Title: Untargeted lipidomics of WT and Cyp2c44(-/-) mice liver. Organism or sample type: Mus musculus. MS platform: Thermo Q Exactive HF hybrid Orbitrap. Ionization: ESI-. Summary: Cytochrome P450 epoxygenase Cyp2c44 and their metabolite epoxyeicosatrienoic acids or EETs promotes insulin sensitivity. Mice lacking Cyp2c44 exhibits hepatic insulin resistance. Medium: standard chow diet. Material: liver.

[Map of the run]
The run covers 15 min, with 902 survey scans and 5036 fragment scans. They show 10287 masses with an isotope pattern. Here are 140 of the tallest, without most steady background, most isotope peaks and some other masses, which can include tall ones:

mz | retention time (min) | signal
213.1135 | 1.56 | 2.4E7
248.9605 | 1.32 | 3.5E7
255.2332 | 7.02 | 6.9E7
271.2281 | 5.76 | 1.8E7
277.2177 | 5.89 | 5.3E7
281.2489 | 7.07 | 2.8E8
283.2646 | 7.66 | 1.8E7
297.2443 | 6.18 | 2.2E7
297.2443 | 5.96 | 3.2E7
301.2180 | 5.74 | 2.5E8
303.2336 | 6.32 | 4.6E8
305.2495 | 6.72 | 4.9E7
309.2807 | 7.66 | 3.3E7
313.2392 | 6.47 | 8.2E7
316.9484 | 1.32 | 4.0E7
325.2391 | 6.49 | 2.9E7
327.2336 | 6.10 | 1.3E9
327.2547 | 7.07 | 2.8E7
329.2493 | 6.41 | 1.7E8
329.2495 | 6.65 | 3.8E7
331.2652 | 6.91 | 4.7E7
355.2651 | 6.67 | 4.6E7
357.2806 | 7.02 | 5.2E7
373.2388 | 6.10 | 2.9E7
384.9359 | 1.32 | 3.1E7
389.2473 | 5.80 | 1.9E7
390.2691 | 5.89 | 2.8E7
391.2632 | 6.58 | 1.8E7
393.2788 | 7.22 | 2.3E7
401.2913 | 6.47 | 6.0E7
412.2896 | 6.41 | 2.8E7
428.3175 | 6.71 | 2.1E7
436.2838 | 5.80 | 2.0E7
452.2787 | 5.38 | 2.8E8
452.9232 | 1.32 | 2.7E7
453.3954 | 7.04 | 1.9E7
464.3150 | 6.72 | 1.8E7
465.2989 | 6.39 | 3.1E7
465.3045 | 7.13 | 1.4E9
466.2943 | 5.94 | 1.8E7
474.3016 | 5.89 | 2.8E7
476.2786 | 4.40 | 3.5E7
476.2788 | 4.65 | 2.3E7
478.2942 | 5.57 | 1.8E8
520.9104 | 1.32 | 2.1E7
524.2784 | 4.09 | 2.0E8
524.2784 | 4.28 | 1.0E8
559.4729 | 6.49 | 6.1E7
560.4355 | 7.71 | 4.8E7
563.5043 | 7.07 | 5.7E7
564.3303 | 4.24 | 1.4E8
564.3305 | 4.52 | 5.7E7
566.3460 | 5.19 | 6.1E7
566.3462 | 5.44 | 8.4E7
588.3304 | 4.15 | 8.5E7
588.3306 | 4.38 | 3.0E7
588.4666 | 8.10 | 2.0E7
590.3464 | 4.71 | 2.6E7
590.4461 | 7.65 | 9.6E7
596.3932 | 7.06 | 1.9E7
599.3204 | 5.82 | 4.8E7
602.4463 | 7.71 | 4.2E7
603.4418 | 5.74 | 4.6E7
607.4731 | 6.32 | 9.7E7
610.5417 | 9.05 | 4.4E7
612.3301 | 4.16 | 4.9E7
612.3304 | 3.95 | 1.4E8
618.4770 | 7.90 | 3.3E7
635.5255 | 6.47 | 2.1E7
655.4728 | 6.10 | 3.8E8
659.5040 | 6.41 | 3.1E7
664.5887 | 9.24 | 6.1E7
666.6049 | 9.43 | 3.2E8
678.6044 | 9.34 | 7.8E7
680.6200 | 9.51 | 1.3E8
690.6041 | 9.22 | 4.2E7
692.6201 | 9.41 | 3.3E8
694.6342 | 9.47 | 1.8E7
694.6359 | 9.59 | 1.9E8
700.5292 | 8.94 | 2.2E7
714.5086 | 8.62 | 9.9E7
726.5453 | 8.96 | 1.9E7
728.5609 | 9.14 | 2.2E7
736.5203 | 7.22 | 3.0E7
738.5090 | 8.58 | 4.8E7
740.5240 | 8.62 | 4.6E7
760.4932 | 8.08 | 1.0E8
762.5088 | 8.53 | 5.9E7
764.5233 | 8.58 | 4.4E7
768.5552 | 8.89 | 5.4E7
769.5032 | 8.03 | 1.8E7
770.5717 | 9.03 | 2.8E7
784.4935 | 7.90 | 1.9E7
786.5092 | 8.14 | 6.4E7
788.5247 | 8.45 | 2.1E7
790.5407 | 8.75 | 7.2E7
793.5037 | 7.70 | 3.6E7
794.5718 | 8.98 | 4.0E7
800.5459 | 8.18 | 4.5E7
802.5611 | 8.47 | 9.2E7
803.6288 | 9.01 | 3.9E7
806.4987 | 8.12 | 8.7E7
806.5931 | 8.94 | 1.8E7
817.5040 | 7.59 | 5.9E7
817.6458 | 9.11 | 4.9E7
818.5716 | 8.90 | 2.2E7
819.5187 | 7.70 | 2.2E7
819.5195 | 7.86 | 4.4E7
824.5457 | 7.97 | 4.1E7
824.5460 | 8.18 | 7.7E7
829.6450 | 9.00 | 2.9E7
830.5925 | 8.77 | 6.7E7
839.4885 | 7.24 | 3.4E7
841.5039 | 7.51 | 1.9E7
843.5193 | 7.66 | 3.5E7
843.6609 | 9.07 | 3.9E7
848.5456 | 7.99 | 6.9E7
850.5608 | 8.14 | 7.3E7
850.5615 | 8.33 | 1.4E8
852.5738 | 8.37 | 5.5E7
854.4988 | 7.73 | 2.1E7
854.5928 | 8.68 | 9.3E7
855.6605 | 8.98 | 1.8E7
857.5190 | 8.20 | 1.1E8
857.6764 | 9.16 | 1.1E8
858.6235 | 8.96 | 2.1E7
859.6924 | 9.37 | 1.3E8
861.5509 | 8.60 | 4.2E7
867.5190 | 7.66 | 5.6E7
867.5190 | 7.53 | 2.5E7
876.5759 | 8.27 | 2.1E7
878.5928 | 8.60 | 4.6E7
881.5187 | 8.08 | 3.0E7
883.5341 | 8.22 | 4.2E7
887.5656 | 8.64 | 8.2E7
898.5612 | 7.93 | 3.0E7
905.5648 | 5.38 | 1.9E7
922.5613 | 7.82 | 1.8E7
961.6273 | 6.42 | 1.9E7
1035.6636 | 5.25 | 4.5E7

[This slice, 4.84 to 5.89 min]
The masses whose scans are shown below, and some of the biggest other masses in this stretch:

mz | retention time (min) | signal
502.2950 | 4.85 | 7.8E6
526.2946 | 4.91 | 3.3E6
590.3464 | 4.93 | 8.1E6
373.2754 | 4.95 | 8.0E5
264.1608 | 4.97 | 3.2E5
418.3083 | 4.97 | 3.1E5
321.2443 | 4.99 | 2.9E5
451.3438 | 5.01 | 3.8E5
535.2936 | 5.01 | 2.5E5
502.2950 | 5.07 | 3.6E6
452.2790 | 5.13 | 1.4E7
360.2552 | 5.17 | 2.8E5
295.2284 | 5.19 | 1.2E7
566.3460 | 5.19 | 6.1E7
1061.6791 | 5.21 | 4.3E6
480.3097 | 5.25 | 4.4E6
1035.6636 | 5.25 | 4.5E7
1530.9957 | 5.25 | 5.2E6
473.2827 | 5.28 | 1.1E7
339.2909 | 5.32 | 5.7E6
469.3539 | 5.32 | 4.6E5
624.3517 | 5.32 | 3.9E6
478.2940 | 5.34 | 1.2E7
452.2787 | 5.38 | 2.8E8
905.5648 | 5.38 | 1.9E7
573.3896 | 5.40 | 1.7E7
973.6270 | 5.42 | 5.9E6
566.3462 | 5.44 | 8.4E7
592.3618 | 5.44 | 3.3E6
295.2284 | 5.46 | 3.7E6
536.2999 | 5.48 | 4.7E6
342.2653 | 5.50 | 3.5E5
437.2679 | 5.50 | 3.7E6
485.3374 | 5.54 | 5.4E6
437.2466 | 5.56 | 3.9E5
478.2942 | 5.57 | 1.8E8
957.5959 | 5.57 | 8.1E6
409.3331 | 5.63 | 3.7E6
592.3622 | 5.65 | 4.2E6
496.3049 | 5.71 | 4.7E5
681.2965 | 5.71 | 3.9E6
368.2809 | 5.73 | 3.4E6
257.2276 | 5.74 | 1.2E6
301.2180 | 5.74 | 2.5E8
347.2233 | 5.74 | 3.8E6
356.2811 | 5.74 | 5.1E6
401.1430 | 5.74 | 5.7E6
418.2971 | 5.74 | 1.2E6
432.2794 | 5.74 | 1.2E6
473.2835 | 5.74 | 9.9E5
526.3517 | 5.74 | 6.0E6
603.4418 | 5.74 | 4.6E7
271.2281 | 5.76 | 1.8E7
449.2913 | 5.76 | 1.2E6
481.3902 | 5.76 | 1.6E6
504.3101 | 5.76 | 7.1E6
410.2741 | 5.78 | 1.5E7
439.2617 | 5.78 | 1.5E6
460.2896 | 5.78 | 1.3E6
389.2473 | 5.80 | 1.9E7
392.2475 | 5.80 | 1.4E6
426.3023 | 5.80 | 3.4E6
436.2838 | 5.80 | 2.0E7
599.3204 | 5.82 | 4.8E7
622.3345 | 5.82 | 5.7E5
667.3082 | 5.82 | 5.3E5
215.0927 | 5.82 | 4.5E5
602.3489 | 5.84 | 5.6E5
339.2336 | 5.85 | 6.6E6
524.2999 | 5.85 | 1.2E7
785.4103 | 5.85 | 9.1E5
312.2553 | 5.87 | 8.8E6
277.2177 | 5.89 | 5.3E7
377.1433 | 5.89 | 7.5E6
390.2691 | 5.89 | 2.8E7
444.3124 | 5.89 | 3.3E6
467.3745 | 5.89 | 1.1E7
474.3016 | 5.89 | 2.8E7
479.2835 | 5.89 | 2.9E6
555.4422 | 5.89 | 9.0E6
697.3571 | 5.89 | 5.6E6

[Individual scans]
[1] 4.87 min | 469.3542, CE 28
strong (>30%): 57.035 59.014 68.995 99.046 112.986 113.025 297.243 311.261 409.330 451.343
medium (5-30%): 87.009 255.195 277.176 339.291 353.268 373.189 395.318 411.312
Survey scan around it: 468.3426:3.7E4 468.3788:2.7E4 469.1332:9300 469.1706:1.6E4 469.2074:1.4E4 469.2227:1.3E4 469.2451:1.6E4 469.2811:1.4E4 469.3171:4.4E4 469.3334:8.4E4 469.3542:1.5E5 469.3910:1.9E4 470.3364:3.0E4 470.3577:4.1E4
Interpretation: Best ion formula, uncertain: C27H49O6-. The spectrum may be mixed.
Peak assignments: 57.035 C3H5O-; 59.014 C2H3O2-; 87.009 C3H3O3-; 99.046 C5H7O2-; 113.025 C5H5O3-; 297.243 C18H33O3-; 311.261 C19H35O3-; 339.291 C21H39O3-; 395.318 C24H43O4- loss of C3H6O2; 411.312 C24H43O5- loss of C3H6O; 451.343 C27H47O5- loss of H2O

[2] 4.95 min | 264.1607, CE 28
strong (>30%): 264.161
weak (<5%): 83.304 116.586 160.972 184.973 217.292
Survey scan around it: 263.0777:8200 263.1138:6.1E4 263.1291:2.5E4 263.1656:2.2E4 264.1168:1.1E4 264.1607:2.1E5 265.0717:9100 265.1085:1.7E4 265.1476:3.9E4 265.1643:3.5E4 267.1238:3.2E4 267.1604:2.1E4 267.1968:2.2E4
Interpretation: Best ion formula, uncertain: C15H22NO3-. This scan alone may not settle the call.

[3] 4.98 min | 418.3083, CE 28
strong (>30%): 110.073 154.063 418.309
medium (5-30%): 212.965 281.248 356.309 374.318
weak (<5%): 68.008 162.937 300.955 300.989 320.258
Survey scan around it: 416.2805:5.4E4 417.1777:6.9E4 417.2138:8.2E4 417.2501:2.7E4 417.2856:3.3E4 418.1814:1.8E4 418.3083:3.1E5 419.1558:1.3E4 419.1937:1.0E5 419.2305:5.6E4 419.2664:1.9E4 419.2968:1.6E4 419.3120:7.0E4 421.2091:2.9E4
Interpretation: A weak lead: FA 18:1 amide of histidine, C24H41N3O3, [M-H]-.
Peak assignments: 110.073 C5H8N3-; 154.063 C6H8N3O2-; 281.248 C18H33O2-; 356.309 C23H38N3- loss of CH2O3; 374.318 C23H40N3O- loss of CO2; 418.309 C24H40N3O3- (precursor)

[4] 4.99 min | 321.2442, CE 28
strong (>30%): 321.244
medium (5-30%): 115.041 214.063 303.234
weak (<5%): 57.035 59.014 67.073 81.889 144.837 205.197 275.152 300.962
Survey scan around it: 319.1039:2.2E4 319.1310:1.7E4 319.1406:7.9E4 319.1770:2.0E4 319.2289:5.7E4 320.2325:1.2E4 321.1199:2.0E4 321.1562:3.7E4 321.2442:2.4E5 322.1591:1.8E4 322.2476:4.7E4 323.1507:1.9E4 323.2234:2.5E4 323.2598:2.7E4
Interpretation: Likely formula C20H34O3 ([M-H]-, ion C20H33O3-).
Peak assignments: 57.035 C3H5O-; 59.014 C2H3O2-; 115.041 C5H7O3-; 205.197 C15H25-; 303.234 C20H31O2- loss of H2O; 321.244 C20H33O3- (precursor)

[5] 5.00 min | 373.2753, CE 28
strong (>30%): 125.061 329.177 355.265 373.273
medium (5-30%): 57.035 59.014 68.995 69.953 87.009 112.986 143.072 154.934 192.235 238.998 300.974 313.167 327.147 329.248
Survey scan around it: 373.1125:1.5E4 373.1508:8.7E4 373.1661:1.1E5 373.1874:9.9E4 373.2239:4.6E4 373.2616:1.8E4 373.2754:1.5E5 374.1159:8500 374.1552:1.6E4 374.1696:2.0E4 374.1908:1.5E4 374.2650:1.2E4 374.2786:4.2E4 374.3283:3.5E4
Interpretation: Mass differences fit H2O to 355.265. By mass alone: 143.072 C7H11O3-, 125.061 C7H9O2-, 87.009 C3H3O3-, 59.014 C2H3O2-, 57.035 C3H5O-. The spectrum may be mixed.

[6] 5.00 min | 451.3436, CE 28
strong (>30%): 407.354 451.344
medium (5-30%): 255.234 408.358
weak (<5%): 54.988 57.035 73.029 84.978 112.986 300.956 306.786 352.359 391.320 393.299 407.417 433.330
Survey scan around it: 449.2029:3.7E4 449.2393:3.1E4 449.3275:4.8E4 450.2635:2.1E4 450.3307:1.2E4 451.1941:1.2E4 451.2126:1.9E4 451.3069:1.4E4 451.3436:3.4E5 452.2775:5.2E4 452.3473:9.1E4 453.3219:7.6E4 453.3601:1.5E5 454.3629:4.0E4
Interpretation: Best ion formula, uncertain: C27H47O5-. This scan alone may not settle the call.
Peak assignments: 255.234 C16H31O2-; 407.354 C26H47O3- loss of CO2; 451.344 C27H47O5- (precursor)

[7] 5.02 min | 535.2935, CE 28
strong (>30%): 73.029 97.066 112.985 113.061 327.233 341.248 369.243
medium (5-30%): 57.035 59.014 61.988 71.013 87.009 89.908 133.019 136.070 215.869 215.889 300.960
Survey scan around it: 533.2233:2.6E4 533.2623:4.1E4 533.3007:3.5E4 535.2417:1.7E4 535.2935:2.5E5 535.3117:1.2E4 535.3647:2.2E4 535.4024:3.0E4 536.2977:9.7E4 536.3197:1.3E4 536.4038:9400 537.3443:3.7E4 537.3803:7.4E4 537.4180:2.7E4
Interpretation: By mass alone: 113.061 C6H9O2-, 97.066 C6H9O-, 87.009 C3H3O3-, 59.014 C2H3O2-, 57.035 C3H5O-. Tentative formulas, best first: C30H39N4O5- 0.10.

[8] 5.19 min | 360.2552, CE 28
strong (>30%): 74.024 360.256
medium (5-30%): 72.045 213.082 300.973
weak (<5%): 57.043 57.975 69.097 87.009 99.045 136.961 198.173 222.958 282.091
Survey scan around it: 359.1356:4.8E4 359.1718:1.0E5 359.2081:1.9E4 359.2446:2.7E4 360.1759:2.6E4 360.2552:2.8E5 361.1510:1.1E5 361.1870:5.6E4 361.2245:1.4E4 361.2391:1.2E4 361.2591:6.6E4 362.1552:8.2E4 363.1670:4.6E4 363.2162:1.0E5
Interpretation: Likely the lipid FA 20:4 amide of glycine (C22H35NO3, [M-H]-).
Peak assignments: 72.045 C3H6NO-; 74.024 C2H4NO2-; 360.256 C22H34NO3- (precursor)

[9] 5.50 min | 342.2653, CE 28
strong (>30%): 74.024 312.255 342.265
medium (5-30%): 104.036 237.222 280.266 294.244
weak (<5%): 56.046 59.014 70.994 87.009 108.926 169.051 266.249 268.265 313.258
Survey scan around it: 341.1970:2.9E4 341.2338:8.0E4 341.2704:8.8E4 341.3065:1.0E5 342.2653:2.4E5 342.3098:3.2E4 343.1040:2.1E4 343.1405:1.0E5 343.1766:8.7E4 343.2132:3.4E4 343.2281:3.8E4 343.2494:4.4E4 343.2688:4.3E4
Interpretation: [M-H]- of C19H37NO4; probably Ser-C16:0, CCCCCCCCCCCCCCCC(=O)NC(CO)C(=O)O or a near isomer.
Peak assignments: 59.014 C2H3O2-; 74.024 C2H4NO2-; 87.009 C3H3O3-; 104.036 C3H6NO3-; 169.051 C8H9O4-; 266.249 C17H32NO- loss of C2H4O3; 268.265 C17H34NO- loss of C2H2O3; 280.266 C18H34NO- loss of CH2O3; 294.244 C18H32NO2- loss of CH4O2; 312.255 C18H34NO3- loss of CH2O; 342.265 C19H36NO4- (precursor)

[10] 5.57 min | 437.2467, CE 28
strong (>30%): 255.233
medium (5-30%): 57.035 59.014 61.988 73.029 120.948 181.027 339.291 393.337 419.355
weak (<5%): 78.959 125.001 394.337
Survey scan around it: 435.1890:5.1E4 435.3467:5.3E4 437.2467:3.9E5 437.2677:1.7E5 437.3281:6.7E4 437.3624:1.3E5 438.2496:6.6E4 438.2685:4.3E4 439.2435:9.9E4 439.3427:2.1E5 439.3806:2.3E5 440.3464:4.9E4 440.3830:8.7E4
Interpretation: By mass alone: 59.014 C2H3O2-, 57.035 C3H5O-.

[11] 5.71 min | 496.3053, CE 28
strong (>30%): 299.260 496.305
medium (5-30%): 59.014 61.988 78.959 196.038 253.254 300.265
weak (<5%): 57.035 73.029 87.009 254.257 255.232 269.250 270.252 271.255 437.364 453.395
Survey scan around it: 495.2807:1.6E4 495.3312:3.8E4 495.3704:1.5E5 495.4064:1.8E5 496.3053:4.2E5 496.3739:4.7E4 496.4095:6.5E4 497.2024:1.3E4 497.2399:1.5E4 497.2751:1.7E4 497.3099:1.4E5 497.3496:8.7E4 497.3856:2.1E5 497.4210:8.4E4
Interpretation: A weak lead: LPE 18:0;O, C23H48NO8P, [M-H]-.
Peak assignments: 59.014 C2H3O2-; 73.029 C3H5O2-; 78.959 O3P-; 196.038 C5H11NO5P-; 253.254 C17H33O-; 299.260 C18H35O3-; 496.305 C23H47NO8P- (precursor)

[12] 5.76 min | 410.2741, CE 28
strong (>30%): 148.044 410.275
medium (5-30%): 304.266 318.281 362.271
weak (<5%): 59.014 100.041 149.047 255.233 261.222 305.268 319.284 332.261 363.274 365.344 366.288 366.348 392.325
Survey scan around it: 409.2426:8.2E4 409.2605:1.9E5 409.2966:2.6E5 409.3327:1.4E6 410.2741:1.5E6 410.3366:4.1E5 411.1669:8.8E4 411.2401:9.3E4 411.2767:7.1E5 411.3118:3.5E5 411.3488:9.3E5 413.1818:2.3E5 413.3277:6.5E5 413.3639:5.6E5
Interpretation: Likely the lipid FA 18:2 amide of methionine (C23H41NO3S, [M-H]-).
Peak assignments: 148.044 C5H10NO2S-; 304.266 C20H34NO-; 318.281 C21H36NO- loss of C2H4O2S; 362.271 C22H36NO3- loss of CH4S; 410.275 C23H40NO3S- (precursor)

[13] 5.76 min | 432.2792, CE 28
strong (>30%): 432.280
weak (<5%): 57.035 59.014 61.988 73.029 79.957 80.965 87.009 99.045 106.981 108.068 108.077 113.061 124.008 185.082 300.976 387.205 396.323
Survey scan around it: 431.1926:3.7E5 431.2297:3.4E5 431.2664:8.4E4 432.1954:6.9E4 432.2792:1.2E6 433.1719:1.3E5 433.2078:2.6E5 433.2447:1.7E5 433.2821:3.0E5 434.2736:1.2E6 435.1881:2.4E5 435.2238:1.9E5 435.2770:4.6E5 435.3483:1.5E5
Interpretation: By mass alone: 99.045 C5H7O2-, 87.009 C3H3O3-, 59.014 C2H3O2-, 57.035 C3H5O-. Tentative formulas, best first: C22H42NO5S- 0.46.

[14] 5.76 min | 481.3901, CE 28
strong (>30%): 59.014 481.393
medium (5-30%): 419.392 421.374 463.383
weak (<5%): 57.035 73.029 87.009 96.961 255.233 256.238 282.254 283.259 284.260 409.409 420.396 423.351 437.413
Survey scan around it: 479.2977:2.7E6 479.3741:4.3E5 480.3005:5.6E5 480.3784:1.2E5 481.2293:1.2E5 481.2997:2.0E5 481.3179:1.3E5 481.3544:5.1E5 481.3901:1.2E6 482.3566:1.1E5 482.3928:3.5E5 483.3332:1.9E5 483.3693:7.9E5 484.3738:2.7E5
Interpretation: Best ion formula, uncertain: C29H53O5-.
Peak assignments: 57.035 C3H5O-; 59.014 C2H3O2-; 73.029 C3H5O2-; 87.009 C3H3O3-; 255.233 C16H31O2-; 419.392 C28H51O2- loss of CH2O3; 481.393 C29H53O5- (precursor)

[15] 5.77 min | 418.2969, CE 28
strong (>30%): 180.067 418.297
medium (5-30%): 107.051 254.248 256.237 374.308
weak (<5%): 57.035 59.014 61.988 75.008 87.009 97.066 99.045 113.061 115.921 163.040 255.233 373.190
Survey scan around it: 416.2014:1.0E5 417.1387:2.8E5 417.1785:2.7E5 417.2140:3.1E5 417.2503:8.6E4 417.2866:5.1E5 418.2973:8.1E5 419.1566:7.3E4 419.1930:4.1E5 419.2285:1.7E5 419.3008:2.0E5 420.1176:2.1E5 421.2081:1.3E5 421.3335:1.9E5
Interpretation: [M-H]- of C25H41NO4; probably Tyr-C16:0, CCCCCCCCCCCCCCCC(=O)NC(Cc1ccc(O)cc1)C(=O)O or a near isomer. Likely class: Carboxylic acids and derivatives.
Peak assignments: 57.035 C3H5O-; 59.014 C2H3O2-; 75.008 C2H3O3-; 87.009 C3H3O3-; 97.066 C6H9O-; 99.045 C5H7O2-; 107.051 C7H7O-; 113.061 C6H9O2-; 163.040 C9H7O3-; 180.067 C9H10NO3-; 254.248 C16H32NO-; 255.233 C16H31O2-; 374.308 C24H40NO2- loss of CO2; 418.297 C25H40NO4- (precursor)

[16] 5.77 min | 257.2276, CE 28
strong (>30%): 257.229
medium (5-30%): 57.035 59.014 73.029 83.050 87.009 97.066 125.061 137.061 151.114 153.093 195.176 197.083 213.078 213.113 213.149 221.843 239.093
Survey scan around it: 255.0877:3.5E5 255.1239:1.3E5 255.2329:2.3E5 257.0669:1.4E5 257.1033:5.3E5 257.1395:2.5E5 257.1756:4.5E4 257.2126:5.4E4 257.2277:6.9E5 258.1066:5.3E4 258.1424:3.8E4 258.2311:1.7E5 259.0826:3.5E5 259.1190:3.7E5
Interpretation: By mass alone: 57.035 C3H5O-. The spectrum may be mixed.

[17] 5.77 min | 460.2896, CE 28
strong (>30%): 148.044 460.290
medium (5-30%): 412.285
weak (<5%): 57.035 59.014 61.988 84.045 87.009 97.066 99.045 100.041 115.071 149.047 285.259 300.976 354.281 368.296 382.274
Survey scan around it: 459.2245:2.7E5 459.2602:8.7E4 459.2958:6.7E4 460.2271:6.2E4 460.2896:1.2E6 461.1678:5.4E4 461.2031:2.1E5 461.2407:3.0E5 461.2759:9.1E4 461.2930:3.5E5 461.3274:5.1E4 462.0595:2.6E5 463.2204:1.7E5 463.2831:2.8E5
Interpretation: Likely formula C27H43NO3S ([M-H]-, ion C27H42NO3S-).
Peak assignments: 87.009 C3H3O3-; 148.044 C5H10NO2S-; 354.281 C24H36NO-; 412.285 C26H38NO3- loss of CH4S; 460.290 C27H42NO3S- (precursor)

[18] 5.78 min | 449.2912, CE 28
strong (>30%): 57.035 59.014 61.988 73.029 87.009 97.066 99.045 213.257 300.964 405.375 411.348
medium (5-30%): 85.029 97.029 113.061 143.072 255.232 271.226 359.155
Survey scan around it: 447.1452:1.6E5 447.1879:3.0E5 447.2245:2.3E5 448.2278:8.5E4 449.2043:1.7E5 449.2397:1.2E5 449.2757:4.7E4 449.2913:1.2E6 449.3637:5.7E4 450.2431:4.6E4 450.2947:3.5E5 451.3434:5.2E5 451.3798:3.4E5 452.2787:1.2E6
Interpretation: Best ion formula, uncertain: C26H41O6-. This scan alone may not settle the call.

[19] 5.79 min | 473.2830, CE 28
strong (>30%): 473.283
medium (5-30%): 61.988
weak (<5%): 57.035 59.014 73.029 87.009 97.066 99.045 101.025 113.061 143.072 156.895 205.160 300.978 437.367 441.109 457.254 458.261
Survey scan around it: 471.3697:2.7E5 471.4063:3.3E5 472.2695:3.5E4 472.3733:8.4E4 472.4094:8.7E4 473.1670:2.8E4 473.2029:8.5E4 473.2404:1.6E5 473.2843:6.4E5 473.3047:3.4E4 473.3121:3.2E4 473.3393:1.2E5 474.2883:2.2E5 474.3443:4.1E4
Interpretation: Best ion formula, uncertain: C28H42O4P-. The call may need more than this one scan.

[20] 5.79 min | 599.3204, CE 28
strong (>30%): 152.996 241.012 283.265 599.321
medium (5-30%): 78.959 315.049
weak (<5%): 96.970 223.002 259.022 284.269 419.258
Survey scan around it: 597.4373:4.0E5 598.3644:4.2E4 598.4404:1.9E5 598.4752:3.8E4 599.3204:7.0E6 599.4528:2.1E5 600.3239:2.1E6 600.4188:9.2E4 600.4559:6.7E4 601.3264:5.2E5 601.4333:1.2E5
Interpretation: LPI 18:0, C27H53O12P, [M-H]-; lysophosphatidylinositol by its class-specific fragments. Branching and the place of the chain on the backbone are not determined.
Peak assignments: 78.959 O3P-; 152.996 C3H6O5P-; 241.012 C6H10O8P-; 283.265 C18H35O2-; 315.049 C9H16O10P-; 419.258 C21H40O6P-; 599.321 C27H52O12P- (precursor)

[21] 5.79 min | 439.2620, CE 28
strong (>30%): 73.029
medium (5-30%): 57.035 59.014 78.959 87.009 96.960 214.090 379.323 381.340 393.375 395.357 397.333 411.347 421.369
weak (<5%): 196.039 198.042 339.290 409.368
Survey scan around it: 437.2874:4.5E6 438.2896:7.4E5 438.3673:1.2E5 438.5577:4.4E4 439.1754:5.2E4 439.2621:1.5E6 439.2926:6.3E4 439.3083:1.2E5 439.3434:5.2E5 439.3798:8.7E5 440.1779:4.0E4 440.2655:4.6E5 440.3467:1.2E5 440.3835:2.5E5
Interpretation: By mass alone: 87.009 C3H3O3-, 59.014 C2H3O2-, 57.035 C3H5O-. The spectrum may be mixed.

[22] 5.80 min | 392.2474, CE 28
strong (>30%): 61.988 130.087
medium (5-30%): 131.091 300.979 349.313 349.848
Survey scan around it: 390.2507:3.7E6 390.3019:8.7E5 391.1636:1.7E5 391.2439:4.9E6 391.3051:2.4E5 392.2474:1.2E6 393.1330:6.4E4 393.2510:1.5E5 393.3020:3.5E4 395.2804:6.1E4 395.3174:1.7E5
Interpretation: By mass alone: 130.087 C6H12NO2-. Tentative formulas, best first: C19H38NO5S- 0.26.

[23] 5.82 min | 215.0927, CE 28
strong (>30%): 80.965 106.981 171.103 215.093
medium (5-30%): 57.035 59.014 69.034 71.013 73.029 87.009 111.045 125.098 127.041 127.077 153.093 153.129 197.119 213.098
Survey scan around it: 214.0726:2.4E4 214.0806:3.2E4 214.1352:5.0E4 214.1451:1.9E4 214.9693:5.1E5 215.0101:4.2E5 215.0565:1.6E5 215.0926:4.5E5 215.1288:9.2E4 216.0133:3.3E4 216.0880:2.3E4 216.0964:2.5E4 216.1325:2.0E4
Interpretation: Ion formula C10H15O5-; adduct and structure open. The spectrum may be mixed.
Peak assignments: 57.035 C3H5O-; 59.014 C2H3O2-; 69.034 C4H5O-; 71.013 C3H3O2-; 73.029 C3H5O2-; 87.009 C3H3O3-; 111.045 C6H7O2-; 125.098 C8H13O- loss of C2H2O4; 127.041 C6H7O3- loss of C4H8O2; 127.077 C7H11O2- loss of C3H4O3; 153.093 C9H13O2- loss of CH2O3; 171.103 C9H15O3- loss of CO2; 215.093 C10H15O5- (precursor)

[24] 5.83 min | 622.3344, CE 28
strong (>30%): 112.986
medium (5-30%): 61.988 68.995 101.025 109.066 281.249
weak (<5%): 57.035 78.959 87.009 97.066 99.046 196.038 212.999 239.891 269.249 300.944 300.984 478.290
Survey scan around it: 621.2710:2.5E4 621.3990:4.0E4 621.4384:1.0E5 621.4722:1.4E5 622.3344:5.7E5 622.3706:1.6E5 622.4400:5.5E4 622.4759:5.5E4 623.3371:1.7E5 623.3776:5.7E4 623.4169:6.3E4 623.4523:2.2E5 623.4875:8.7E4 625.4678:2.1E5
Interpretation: By mass alone: 109.066 C7H9O-, 101.025 C4H5O3-.

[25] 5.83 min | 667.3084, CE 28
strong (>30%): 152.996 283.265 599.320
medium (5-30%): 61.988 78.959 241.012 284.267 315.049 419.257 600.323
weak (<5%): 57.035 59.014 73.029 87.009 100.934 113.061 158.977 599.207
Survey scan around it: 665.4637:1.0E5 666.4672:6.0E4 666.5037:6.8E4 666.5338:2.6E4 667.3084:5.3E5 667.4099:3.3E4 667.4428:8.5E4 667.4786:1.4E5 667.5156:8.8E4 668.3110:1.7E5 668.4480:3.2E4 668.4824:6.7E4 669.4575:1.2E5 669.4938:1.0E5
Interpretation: Comes out with scan 20, and the two masses fit one molecule, C27H53O12P, as [M-H]- there and [M-H+HCOONa]- here. A weak lead: LPI 18:0, C27H53O12P, [M-H+HCOONa]-. Another ion of the same compound would help confirm this.
Peak assignments: 57.035 C3H5O-; 59.014 C2H3O2-; 78.959 O3P-; 283.265 C18H35O2-

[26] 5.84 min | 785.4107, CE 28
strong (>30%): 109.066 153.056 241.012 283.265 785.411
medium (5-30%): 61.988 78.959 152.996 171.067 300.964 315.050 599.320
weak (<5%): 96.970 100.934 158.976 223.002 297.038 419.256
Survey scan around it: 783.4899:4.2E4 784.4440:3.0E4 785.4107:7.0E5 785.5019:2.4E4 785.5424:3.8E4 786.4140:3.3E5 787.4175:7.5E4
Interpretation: By mass alone: 153.056 C8H9O3-, 109.066 C7H9O-.

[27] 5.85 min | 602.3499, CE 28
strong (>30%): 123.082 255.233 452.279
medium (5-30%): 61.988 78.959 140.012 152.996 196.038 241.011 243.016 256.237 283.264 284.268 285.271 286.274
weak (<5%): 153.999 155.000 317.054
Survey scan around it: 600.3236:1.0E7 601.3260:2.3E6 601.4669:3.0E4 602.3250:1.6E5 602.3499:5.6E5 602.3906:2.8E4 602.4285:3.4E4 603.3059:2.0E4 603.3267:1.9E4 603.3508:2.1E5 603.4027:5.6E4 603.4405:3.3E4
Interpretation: Best ion formula, uncertain: C30H53NO9P-.
Peak assignments: 78.959 O3P-; 123.082 C8H11O-; 140.012 C2H7NO4P-; 152.996 C3H6O5P-; 196.038 C5H11NO5P-; 255.233 C16H31O2-; 283.264 C18H35O2-; 452.279 C21H43NO7P-

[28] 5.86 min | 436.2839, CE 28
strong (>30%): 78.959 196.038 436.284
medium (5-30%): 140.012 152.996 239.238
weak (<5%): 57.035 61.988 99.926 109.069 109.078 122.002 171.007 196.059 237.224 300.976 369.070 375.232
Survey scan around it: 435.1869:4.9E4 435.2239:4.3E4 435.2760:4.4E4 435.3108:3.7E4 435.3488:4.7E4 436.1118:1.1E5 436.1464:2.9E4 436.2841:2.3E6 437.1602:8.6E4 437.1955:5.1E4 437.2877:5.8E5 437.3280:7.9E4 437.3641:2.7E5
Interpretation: Ion formula C21H43NO6P-; adduct and structure open. Likely class: Glycerophospholipids.
Peak assignments: 78.959 O3P-; 140.012 C2H7NO4P-; 152.996 C3H6O5P-; 196.038 C5H11NO5P-; 239.238 C16H31O-; 375.232 C19H36O5P- loss of C2H7NO; 436.284 C21H43NO6P- (precursor)

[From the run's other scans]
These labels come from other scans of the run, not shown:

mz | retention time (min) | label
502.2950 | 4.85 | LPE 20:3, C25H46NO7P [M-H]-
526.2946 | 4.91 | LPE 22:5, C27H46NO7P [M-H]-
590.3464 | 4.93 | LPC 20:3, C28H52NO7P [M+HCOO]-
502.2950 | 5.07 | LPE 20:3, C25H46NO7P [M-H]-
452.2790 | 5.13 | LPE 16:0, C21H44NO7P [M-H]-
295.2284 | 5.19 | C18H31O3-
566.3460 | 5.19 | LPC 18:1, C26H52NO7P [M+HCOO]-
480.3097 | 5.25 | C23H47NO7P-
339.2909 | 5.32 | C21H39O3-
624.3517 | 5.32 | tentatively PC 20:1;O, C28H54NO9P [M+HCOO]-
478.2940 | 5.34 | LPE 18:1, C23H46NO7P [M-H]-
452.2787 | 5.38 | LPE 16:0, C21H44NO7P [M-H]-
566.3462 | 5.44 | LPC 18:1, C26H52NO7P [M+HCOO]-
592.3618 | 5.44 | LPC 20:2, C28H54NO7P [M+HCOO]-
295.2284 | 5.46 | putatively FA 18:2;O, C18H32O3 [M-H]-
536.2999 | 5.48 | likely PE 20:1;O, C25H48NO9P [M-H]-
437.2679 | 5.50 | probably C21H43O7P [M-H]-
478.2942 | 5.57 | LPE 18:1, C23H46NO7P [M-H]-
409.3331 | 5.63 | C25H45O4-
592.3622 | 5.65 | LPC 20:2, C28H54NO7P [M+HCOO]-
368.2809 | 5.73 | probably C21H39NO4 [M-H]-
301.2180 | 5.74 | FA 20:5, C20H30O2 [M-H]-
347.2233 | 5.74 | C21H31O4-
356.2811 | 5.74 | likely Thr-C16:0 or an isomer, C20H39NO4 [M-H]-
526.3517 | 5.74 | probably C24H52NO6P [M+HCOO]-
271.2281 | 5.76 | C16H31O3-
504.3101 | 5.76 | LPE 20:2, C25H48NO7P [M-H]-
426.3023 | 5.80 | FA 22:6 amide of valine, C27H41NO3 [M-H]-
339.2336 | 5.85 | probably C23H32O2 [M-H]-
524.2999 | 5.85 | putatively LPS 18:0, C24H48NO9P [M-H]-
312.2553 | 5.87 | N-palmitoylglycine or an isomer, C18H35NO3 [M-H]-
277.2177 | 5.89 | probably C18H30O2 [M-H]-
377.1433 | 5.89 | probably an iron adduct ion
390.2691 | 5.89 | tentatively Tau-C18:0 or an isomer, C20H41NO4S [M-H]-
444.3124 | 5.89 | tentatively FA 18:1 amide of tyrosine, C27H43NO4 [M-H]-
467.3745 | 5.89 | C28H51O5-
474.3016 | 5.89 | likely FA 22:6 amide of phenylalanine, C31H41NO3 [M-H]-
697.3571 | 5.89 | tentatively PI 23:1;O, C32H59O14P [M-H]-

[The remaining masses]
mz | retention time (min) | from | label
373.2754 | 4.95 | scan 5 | unassigned
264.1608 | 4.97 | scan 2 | tentatively C15H22NO3-
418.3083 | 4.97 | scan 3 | tentatively FA 18:1 amide of histidine, C24H41N3O3 [M-H]-
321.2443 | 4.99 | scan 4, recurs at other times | probably C20H34O3 [M-H]- (perhaps background, or a peak's tail)
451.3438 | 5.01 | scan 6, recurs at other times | tentatively C27H47O5- (perhaps background, or a peak's tail)
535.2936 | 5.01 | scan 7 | unassigned
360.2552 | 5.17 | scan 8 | likely FA 20:4 amide of glycine, C22H35NO3 [M-H]-
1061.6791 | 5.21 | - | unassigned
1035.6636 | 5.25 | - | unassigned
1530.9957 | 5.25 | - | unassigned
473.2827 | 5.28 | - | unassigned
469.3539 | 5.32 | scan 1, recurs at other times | tentatively C27H49O6- (the spectrum may be mixed) (perhaps background, or a peak's tail)
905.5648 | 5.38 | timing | probably [2M-H]- of the molecule that gives 452.2787 (LPE 16:0)
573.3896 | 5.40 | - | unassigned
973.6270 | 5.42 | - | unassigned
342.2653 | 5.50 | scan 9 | likely Ser-C16:0 or an isomer, C19H37NO4 [M-H]-
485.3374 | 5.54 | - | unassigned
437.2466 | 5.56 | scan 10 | unassigned
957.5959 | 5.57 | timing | probably [2M-H]- of the molecule that gives 478.2942 (LPE 18:1)
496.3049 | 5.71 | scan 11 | tentatively LPE 18:0;O, C23H48NO8P [M-H]-
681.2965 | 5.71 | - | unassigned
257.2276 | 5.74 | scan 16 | unassigned
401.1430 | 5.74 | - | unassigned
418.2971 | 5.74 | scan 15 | likely Tyr-C16:0 or an isomer, C25H41NO4 [M-H]-
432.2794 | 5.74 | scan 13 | unassigned
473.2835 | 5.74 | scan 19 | tentatively C28H42O4P-
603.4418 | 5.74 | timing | probably [2M-H]- of the molecule that gives 301.2180 (FA 20:5)
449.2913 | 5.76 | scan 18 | tentatively C26H41O6-
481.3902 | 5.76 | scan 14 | tentatively C29H53O5-
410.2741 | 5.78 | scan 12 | likely FA 18:2 amide of methionine, C23H41NO3S [M-H]-
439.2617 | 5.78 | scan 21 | unassigned
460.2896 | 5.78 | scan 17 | probably C27H43NO3S [M-H]-
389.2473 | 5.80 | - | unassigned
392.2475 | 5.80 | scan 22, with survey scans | probably an isotope peak of 389.2473
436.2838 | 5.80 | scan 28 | C21H43NO6P-
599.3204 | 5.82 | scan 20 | LPI 18:0, C27H53O12P [M-H]-
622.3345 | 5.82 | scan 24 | unassigned
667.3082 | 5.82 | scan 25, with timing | probably [M-H+HCOONa]- of the molecule that gives 599.3204 (LPI 18:0)
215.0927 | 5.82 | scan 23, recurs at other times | C10H15O5- (the spectrum may be mixed) (perhaps background, or a peak's tail)
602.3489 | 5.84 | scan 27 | tentatively C30H53NO9P-
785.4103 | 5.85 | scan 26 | unassigned
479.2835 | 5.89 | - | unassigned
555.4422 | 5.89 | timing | probably [2M-H]- of the molecule that gives 277.2177 (C18H30O2)

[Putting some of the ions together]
- At 5.38 min, 2 masses probably come from one molecule, LPE 16:0 (C21H44NO7P): 452.2787 [M-H]- and 905.5648 [2M-H]-.
- At 5.57 min, 2 masses probably come from one molecule, LPE 18:1 (C23H46NO7P): 478.2942 [M-H]- and 957.5959 [2M-H]-.
- At 5.74 min, 2 masses probably come from one molecule, FA 20:5 (C20H30O2): 301.2180 [M-H]- and 603.4418 [2M-H]-.
- At 5.82 min, 2 masses probably come from one molecule, LPI 18:0 (C27H53O12P): 599.3204 [M-H]- and 667.3082 [M-H+HCOONa]-.
- At 5.89 min, 2 masses probably come from one molecule, C18H30O2: 277.2177 [M-H]- and 555.4422 [2M-H]-.